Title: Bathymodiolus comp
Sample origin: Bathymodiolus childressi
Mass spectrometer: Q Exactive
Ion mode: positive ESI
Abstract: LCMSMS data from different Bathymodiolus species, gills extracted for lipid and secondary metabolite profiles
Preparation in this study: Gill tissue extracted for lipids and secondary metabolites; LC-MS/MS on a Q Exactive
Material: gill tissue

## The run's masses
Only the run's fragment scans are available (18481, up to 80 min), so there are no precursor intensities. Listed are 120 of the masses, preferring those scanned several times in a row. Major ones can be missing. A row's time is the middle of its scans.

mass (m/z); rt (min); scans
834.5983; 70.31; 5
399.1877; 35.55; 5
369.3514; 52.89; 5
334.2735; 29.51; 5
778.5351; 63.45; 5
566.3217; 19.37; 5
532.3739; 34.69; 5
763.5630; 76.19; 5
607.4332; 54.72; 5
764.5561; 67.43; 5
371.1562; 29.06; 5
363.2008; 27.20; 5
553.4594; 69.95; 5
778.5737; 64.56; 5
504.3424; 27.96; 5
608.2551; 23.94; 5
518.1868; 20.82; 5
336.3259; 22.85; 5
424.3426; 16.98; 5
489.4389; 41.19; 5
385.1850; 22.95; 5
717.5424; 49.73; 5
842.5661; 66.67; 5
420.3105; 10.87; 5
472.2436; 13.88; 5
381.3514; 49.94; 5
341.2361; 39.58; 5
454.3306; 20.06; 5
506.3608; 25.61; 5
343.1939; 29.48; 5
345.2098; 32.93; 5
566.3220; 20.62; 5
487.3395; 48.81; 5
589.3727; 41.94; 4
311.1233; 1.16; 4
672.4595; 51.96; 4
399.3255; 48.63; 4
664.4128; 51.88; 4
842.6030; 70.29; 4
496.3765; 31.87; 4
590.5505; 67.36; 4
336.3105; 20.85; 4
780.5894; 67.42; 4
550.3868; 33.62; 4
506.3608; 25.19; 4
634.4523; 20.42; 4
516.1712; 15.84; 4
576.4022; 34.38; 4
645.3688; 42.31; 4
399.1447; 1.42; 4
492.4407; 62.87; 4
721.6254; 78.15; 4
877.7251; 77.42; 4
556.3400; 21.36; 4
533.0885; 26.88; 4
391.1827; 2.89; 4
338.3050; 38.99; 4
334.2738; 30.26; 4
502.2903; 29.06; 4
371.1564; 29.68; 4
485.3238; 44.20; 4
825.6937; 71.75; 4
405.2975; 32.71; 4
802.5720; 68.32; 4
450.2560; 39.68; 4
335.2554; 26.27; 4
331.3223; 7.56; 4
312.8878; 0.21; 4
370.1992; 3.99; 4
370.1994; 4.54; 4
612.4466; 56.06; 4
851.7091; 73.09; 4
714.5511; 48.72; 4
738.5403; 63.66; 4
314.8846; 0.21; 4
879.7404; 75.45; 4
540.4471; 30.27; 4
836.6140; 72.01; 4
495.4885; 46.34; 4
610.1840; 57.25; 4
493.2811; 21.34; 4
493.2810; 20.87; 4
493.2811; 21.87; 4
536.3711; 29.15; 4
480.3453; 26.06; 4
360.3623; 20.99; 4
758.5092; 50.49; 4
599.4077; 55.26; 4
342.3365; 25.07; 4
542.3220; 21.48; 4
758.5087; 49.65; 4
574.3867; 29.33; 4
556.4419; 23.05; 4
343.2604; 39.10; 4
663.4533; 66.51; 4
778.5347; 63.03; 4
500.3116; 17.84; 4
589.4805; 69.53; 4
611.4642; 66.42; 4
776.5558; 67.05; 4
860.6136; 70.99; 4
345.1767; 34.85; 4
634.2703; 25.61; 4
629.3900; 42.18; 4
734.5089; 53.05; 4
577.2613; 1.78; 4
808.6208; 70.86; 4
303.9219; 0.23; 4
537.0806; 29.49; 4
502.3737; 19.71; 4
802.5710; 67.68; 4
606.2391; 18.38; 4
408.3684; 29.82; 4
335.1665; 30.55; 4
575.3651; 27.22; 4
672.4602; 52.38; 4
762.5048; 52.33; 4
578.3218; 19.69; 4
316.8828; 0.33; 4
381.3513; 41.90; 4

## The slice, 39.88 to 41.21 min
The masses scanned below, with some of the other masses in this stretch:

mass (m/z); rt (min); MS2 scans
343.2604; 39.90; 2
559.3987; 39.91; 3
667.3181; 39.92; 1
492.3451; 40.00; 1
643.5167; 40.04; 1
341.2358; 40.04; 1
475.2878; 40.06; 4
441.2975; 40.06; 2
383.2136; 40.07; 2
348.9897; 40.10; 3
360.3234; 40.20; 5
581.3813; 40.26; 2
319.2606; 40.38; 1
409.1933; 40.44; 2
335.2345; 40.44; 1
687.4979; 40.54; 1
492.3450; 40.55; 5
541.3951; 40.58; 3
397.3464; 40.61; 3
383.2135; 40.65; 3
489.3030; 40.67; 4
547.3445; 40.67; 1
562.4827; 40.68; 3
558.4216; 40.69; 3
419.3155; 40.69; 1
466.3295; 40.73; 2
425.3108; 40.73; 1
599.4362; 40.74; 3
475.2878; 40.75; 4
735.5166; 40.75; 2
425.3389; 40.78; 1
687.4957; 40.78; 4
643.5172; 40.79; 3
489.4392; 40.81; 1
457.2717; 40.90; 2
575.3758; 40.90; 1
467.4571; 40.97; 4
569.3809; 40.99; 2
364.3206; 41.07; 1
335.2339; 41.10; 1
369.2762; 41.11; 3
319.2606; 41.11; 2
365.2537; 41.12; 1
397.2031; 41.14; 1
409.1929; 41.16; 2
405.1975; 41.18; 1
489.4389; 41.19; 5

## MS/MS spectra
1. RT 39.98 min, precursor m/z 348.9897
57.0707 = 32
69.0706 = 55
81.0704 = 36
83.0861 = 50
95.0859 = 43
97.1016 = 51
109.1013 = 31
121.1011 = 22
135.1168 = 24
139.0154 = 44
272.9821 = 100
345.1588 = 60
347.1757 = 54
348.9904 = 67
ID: Ion C9H18Cl3NaO4P+, likely [M+Na]+ of C9H18Cl3O4P; structure open. A better scan would help confirm this. Estimated probability 0.71.
Assigned peaks: 57.0707 C4H9+; 69.0706 C5H9+; 81.0704 C6H9+; 83.0861 C6H11+; 95.0859 C7H11+; 97.1016 C7H13+; 109.1013 C8H13+; 121.1011 C9H13+; 272.9821 C6H13Cl2NaO4P+; 348.9904 precursor

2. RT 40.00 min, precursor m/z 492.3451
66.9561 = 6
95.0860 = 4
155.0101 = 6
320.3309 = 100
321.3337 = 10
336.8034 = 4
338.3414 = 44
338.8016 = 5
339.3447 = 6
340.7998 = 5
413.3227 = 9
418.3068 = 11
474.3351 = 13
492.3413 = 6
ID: Composition C25H51NO6P+; not identified further.

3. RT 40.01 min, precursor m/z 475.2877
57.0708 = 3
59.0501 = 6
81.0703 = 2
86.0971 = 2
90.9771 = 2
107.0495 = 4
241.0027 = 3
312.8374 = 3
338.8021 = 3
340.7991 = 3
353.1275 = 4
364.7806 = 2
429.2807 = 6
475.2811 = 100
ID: By mass alone: 107.0495 C7H7O+, 86.0971 C5H12N+, 81.0703 C6H9+. Possible markers: 86.0971 (leucine or isoleucine immonium).

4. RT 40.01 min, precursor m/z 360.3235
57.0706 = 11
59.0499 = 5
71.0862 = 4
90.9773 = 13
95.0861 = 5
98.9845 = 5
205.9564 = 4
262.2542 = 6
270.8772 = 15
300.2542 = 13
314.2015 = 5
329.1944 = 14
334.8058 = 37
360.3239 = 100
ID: Composition C22H43NNaO+; not identified further. This ion alone may not settle the call.

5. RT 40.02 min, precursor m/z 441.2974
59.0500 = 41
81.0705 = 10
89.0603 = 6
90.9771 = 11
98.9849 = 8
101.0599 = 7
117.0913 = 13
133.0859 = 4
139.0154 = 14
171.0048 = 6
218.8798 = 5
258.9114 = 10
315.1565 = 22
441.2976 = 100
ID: [M+Na]+ of C26H42O4; a weak lead is Diisononyl phthalate, CC(C)CCCCCCOC(=O)c1ccccc1C(=O)OCCCCCCC(C)C or something close to it. Estimated probability 0.56.
Assigned peaks: 59.0500 C3H7O+; 81.0705 C6H9+; 101.0599 C5H9O2+; 117.0913 C6H13O2+; 441.2976 precursor

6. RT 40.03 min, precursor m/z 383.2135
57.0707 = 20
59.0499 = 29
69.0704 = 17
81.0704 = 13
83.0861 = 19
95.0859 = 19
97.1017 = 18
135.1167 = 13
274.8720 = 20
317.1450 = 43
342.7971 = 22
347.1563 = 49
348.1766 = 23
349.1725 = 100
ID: Losses from the precursor: H2O + NH3 to 348.1766. By mass alone: 97.1017 C7H13+, 95.0859 C7H11+, 83.0861 C6H11+, 81.0704 C6H9+, 69.0704 C5H9+, 59.0499 C3H7O+.

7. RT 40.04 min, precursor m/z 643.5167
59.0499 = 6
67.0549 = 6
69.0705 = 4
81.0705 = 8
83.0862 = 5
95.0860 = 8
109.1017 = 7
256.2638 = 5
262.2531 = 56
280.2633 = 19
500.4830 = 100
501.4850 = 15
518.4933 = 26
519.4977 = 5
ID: [M+H]+ of C36H71N2O5P; a weak lead is CCCCCCCCCC=CCCC=CC(O)C(COP(=O)(O)CCN)NC(=O)CCCCCCCCCCCCCCC or something close to it. Estimated probability 0.52. Likely class: Sphingolipids.
Structure candidates for C36H71N2O5P [M+H]+, most likely first: CCCCCCCCCC=CCCC=CC(O)C(COP(=O)(O)CCN)NC(=O)CCCCCCCCCCCCCCC: 0.38; something else: 0.62
Assigned peaks: 59.0499 C3H7O+; 67.0549 C5H7+; 81.0705 C6H9+; 83.0862 C6H11+; 95.0860 C7H11+; 109.1017 C8H13+; 256.2638 C16H34NO+; 262.2531 C18H32N+; 500.4830 C34H62NO+; 518.4933 C34H64NO2+

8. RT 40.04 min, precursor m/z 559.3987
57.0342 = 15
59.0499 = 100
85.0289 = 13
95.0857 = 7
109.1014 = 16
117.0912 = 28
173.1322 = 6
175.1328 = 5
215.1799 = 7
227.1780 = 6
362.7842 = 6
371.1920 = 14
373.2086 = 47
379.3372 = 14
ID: Best ion formula, uncertain: C34H55O6+. Estimated probability 0.58.
Structure candidates for C34H54O6 [M+H]+, most likely first: ergosterol glucoside, CC(C)C(C)C=CC(C)C1CCC2C3=CC=C4CC(OC5OC(CO)C(O)C(O)C5O)CCC4(C)C3CCC21C: 0.14; something else: 0.86
Assigned peaks: 57.0342 C3H5O+; 59.0499 C3H7O+; 85.0289 C4H5O2+; 95.0857 C7H11+; 109.1014 C8H13+; 117.0912 C6H13O2+; 173.1322 C13H17+; 175.1328 C9H19O3+; 215.1799 C16H23+; 379.3372 C28H43+

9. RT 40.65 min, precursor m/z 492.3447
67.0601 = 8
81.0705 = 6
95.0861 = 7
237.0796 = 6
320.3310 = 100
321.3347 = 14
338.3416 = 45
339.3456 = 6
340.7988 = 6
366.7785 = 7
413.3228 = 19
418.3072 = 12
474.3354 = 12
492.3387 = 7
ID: Composition C25H51NO6P+; not identified further.

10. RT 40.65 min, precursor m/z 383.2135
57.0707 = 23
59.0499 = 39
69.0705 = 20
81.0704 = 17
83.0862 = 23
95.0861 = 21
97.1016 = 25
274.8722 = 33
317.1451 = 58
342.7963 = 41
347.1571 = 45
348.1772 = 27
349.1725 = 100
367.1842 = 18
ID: Losses from the precursor: H2O + NH3 to 348.1772. By mass alone: 97.1016 C7H13+, 95.0861 C7H11+, 83.0862 C6H11+, 81.0704 C6H9+, 69.0705 C5H9+, 59.0499 C3H7O+.

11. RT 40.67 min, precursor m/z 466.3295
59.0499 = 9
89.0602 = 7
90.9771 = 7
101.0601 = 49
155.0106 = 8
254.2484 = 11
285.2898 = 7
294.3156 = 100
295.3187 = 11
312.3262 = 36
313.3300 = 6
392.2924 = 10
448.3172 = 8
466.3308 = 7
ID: Ion C23H49NO6P+, likely [M+H]+ of C23H48NO6P; structure open. Estimated probability 0.95. Likely class: Glycerophospholipids.
Assigned peaks: 59.0499 C3H7O+; 101.0601 C5H9O2+; 155.0106 C3H8O5P+; 254.2484 C16H32NO+; 294.3156 C20H40N+; 312.3262 C20H42NO+; 466.3308 precursor

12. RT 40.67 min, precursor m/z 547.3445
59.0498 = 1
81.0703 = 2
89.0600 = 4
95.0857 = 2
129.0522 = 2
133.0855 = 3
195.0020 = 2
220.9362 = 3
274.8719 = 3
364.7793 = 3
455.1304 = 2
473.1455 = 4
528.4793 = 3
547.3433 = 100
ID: By mass alone: 95.0857 C7H11+, 89.0600 C4H9O2+, 81.0703 C6H9+, 59.0498 C3H7O+. Possible markers: 89.0600 (polyethylene glycol unit).

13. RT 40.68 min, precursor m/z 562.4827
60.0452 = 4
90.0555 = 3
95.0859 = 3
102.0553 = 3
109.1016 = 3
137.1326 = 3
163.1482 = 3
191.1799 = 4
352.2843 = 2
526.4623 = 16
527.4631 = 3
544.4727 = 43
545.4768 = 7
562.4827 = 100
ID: Ion C35H64NO4+, likely [M+H]+ of C35H63NO4; structure open. Estimated probability 0.99.
Structure candidates for C35H63NO4 [M+H]+, most likely first: 35-aminobacteriohopane-31,32,33,34-tetrol, CC(CC(O)C(O)C(O)C(O)CN)C1CCC2(C)C1CCC1(C)C2CCC2C3(C)CCCC(C)(C)C3CCC21C: 0.16; CC(C(O)C(O)C(O)C(O)CN)C1CCC2(C)C1CCC1(C)C2CCC2C3(C)CCC(C)C(C)(C)C3CCC21C (in silico): 0.05; something else: 0.79
Assigned peaks: 60.0452 C2H6NO+; 90.0555 C3H8NO2+; 95.0859 C7H11+; 102.0553 C4H8NO2+; 109.1016 C8H13+; 137.1326 C10H17+; 163.1482 C12H19+; 191.1799 C14H23+; 526.4623 C35H60NO2+; 544.4727 C35H62NO3+; 562.4827 precursor

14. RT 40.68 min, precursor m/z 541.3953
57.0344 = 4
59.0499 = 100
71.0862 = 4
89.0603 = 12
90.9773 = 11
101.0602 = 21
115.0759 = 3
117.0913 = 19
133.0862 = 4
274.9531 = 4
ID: Tentatively PPG (9), CC(O)COC(C)COC(C)COC(C)COC(C)COC(C)COC(C)COC(C)COC(C)CO (C27H56O10, [M+H]+). Estimated probability 0.63. Likely class: Organooxygen compounds.
Structure candidates for C27H56O10 [M+H]+, most likely first: PPG (9), CC(O)COC(C)COC(C)COC(C)COC(C)COC(C)COC(C)COC(C)COC(C)CO: 0.63; something else: 0.37
Assigned peaks: 57.0344 C3H5O+; 59.0499 C3H7O+; 71.0862 C5H11+; 89.0603 C4H9O2+; 101.0602 C5H9O2+; 117.0913 C6H13O2+

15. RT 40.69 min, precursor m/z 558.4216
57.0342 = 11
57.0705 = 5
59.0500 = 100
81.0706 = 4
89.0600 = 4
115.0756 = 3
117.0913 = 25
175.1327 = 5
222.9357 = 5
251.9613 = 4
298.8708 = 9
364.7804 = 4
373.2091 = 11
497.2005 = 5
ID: Tentatively PPG (9), CC(O)COC(C)COC(C)COC(C)COC(C)COC(C)COC(C)COC(C)COC(C)CO (C27H56O10, [M+NH4]+). Estimated probability 0.56. Likely class: Organooxygen compounds.
Structure candidates for C27H56O10 [M+NH4]+, most likely first: PPG (9), CC(O)COC(C)COC(C)COC(C)COC(C)COC(C)COC(C)COC(C)COC(C)CO: 0.56; something else: 0.44
Assigned peaks: 57.0342 C3H5O+; 57.0705 C4H9+; 59.0500 C3H7O+; 89.0600 C4H9O2+; 117.0913 C6H13O2+; 175.1327 C9H19O3+; 373.2091 C15H33O10+

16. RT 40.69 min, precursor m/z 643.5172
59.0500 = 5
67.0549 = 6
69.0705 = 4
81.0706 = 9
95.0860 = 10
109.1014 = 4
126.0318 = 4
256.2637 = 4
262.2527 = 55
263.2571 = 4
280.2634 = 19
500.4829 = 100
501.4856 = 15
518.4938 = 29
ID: [M+H]+ of C36H71N2O5P; a weak lead is CCCCCCCCCC=CCCC=CC(O)C(COP(=O)(O)CCN)NC(=O)CCCCCCCCCCCCCCC or something close to it. Estimated probability 0.52. Likely class: Sphingolipids.
Structure candidates for C36H71N2O5P [M+H]+, most likely first: CCCCCCCCCC=CCCC=CC(O)C(COP(=O)(O)CCN)NC(=O)CCCCCCCCCCCCCCC: 0.38; something else: 0.62
Assigned peaks: 59.0500 C3H7O+; 67.0549 C5H7+; 81.0706 C6H9+; 95.0860 C7H11+; 500.4829 C34H62NO+; 518.4938 C34H64NO2+

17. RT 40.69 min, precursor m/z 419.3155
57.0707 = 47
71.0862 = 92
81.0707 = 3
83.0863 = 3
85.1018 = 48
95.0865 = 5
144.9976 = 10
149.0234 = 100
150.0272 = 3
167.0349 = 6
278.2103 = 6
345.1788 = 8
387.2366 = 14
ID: Candidate ion formulas, none certain: C26H43O4+ 0.82. Under C26H43O4+: peaks explained: 167.0349 C8H7O4+, 149.0234 C8H5O3+, 95.0865 C7H11+, 85.1018 C6H13+, 71.0862 C5H11+, 57.0707 C4H9+.

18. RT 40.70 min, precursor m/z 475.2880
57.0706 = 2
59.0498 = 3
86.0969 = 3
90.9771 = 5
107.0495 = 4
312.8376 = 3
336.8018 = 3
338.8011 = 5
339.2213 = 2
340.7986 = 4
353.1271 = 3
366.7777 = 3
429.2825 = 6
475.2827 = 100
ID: By mass alone: 107.0495 C7H7O+, 86.0969 C5H12N+, 59.0498 C3H7O+, 57.0706 C4H9+. Possible markers: 86.0969 (leucine or isoleucine immonium).

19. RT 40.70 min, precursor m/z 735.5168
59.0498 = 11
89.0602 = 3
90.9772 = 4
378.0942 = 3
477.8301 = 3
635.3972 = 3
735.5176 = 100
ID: By mass alone: 89.0602 C4H9O2+, 59.0498 C3H7O+. Possible markers: 89.0602 (polyethylene glycol unit).

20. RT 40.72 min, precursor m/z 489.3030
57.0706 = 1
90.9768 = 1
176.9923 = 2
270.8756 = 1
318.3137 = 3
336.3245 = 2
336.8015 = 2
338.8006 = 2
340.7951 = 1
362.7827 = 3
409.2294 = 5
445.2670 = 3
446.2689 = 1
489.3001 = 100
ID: By mass alone: 57.0706 C4H9+.

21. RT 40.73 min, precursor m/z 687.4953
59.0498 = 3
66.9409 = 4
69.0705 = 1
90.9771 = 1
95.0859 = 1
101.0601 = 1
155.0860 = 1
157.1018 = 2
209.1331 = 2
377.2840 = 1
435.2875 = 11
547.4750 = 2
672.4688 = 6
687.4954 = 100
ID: Best ion formula, uncertain: C38H72O8P+. This spectrum alone may not be enough to confirm it. Estimated probability 0.60.
Structure candidates for C38H71O8P [M+H]+, most likely first: CCCCCC=CCC=CCCCCCCCC(=O)OC(COC(=O)CCCCCCCCCCCCCCC)COP(=O)(O)OC: 0.11; CCCCCCCC=CCCCCCCCC(=O)OCC(COP(=O)(O)OC)OC(=O)CCCCCCCC=CCCCCCCC: 0.03; something else: 0.86
Assigned peaks: 59.0498 C3H7O+; 69.0705 C5H9+; 95.0859 C7H11+; 101.0601 C5H9O2+; 155.0860 C12H11+; 157.1018 C12H13+; 209.1331 C16H17+; 435.2875 C22H44O6P+; 547.4750 C35H63O4+; 687.4954 precursor

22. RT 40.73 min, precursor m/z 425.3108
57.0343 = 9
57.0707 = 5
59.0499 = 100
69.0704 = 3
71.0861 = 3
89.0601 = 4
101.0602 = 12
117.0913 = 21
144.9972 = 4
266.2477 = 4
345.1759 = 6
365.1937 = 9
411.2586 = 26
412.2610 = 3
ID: Likely PPG (7), CC(O)COC(C)COC(C)COC(C)COC(C)COC(C)COC(C)CO or a close isomer (C21H44O8, [M+H]+). Estimated probability 0.85. Likely class: Organooxygen compounds.
Structure candidates for C21H44O8 [M+H]+, most likely first: PPG (7), CC(O)COC(C)COC(C)COC(C)COC(C)COC(C)COC(C)CO: 0.33; CC(O)COCC(C)OCC(C)OCC(C)OCC(C)OCC(C)OCC(C)O: 0.06; something else: 0.61
Assigned peaks: 57.0343 C3H5O+; 57.0707 C4H9+; 59.0499 C3H7O+; 101.0602 C5H9O2+; 117.0913 C6H13O2+

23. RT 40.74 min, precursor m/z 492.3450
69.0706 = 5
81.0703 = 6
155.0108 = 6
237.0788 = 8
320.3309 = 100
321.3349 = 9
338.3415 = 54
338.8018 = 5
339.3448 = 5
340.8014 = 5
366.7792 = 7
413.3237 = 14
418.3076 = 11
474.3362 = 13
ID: Composition C25H51NO6P+; not identified further.

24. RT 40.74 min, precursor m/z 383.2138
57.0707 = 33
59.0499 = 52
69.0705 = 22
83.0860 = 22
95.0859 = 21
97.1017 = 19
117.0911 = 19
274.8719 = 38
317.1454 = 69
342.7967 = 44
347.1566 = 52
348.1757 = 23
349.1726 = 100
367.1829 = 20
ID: By mass alone: 117.0911 C6H13O2+, 97.1017 C7H13+, 95.0859 C7H11+, 83.0860 C6H11+, 69.0705 C5H9+.

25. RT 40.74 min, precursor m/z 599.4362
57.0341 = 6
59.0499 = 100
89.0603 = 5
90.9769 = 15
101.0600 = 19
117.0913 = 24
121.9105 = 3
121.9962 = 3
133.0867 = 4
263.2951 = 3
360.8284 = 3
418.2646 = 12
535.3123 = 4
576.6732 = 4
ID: [M+H]+ of C30H62O11; a weak lead is CC(O)COC(C)COC(C)COC(C)COC(C)COCC(C)OCC(C)OCC(C)OCC(C)OCC(C)O or something close to it. Estimated probability 0.52. Likely class: Organooxygen compounds.
Assigned peaks: 57.0341 C3H5O+; 59.0499 C3H7O+; 89.0603 C4H9O2+; 101.0600 C5H9O2+; 117.0913 C6H13O2+; 133.0867 C6H13O3+

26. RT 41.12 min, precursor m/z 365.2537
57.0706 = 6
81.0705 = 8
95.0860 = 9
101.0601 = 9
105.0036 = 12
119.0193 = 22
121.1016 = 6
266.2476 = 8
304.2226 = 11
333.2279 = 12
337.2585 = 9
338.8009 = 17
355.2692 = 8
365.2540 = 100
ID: Losses from the precursor: CH4O to 333.2279. By mass alone: 121.1016 C9H13+, 101.0601 C5H9O2+, 95.0860 C7H11+, 81.0705 C6H9+.

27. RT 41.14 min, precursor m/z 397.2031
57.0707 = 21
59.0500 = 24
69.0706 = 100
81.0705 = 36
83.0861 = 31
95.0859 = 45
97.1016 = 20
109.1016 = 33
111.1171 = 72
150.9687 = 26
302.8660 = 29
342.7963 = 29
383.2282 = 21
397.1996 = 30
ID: By mass alone: 111.1171 C8H15+, 109.1016 C8H13+, 97.1016 C7H13+, 95.0859 C7H11+, 83.0861 C6H11+, 81.0705 C6H9+, 69.0706 C5H9+.

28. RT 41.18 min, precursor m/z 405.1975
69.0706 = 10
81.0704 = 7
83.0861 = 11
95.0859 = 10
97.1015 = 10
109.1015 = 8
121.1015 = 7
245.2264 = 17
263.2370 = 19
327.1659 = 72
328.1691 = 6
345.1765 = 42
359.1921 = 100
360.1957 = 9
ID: Candidate ion formulas, none certain: C15H33O12+ 0.20. Losses from the precursor: CH2O2 to 359.1921, C2H4O2 to 345.1765. By mass alone: 121.1015 C9H13+, 109.1015 C8H13+, 97.1015 C7H13+, 95.0859 C7H11+, 83.0861 C6H11+, 81.0704 C6H9+, 69.0706 C5H9+.

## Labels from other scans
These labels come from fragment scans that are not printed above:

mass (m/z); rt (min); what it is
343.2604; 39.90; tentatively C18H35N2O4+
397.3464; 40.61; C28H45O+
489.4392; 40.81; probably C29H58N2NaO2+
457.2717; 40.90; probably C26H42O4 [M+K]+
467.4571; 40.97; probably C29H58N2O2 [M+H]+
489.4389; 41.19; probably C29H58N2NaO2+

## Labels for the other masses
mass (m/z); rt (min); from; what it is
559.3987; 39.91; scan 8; tentatively C34H55O6+
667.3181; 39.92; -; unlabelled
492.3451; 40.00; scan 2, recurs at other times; probably C25H51NO6P+ (perhaps background, or a peak's tail)
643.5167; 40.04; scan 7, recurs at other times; tentatively CCCCCCCCCC=CCCC=CC(O)C(COP(=O)(O)CCN)NC(=O)CCCCCCCCCCCCCCC or an isomer, C36H71N2O5P [M+H]+ (perhaps background, or a peak's tail)
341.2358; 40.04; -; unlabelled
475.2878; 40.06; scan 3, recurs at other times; unlabelled (perhaps background, or a peak's tail)
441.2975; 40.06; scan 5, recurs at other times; tentatively Diisononyl phthalate or an isomer, C26H42O4 [M+Na]+, usually a lab contaminant (perhaps background, or a peak's tail)
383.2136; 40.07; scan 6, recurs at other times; unlabelled (perhaps background, or a peak's tail)
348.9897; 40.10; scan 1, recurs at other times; probably C9H18Cl3O4P [M+Na]+ (perhaps background, or a peak's tail)
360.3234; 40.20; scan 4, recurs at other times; probably C22H43NNaO+ (perhaps background, or a peak's tail)
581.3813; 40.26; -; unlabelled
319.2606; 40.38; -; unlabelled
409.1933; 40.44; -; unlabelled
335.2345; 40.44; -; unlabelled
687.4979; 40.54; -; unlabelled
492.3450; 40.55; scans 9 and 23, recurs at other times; probably C25H51NO6P+ (perhaps background, or a peak's tail)
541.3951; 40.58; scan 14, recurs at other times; tentatively PPG (9), C27H56O10 [M+H]+, usually a lab contaminant (perhaps background, or a peak's tail)
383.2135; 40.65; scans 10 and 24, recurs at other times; unlabelled (perhaps background, or a peak's tail)
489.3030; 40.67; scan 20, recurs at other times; unlabelled (perhaps background, or a peak's tail)
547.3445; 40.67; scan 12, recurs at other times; unlabelled (perhaps background, or a peak's tail)
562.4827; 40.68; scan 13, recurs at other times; probably C35H63NO4 [M+H]+ (perhaps background, or a peak's tail)
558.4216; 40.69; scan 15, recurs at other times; tentatively PPG (9), C27H56O10 [M+NH4]+, usually a lab contaminant (perhaps background, or a peak's tail)
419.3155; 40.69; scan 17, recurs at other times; unlabelled (perhaps background, or a peak's tail)
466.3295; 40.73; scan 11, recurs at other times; probably C23H48NO6P [M+H]+ (perhaps background, or a peak's tail)
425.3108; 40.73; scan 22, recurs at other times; likely PPG (7) or an isomer, C21H44O8 [M+H]+, usually a lab contaminant (perhaps background, or a peak's tail)
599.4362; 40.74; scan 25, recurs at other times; tentatively CC(O)COC(C)COC(C)COC(C)COC(C)COCC(C)OCC(C)OCC(C)OCC(C)OCC(C)O or an isomer, C30H62O11 [M+H]+, usually a lab contaminant (perhaps background, or a peak's tail)
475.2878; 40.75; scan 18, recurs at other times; unlabelled (perhaps background, or a peak's tail)
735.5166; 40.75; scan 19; unlabelled
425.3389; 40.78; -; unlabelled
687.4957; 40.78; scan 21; tentatively C38H72O8P+
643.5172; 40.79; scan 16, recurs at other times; tentatively CCCCCCCCCC=CCCC=CC(O)C(COP(=O)(O)CCN)NC(=O)CCCCCCCCCCCCCCC or an isomer, C36H71N2O5P [M+H]+ (perhaps background, or a peak's tail)
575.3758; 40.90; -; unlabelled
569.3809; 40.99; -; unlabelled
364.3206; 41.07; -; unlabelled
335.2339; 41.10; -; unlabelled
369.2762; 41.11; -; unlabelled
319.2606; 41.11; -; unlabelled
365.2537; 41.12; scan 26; unlabelled
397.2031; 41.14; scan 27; unlabelled
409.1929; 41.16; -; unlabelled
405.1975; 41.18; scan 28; unlabelled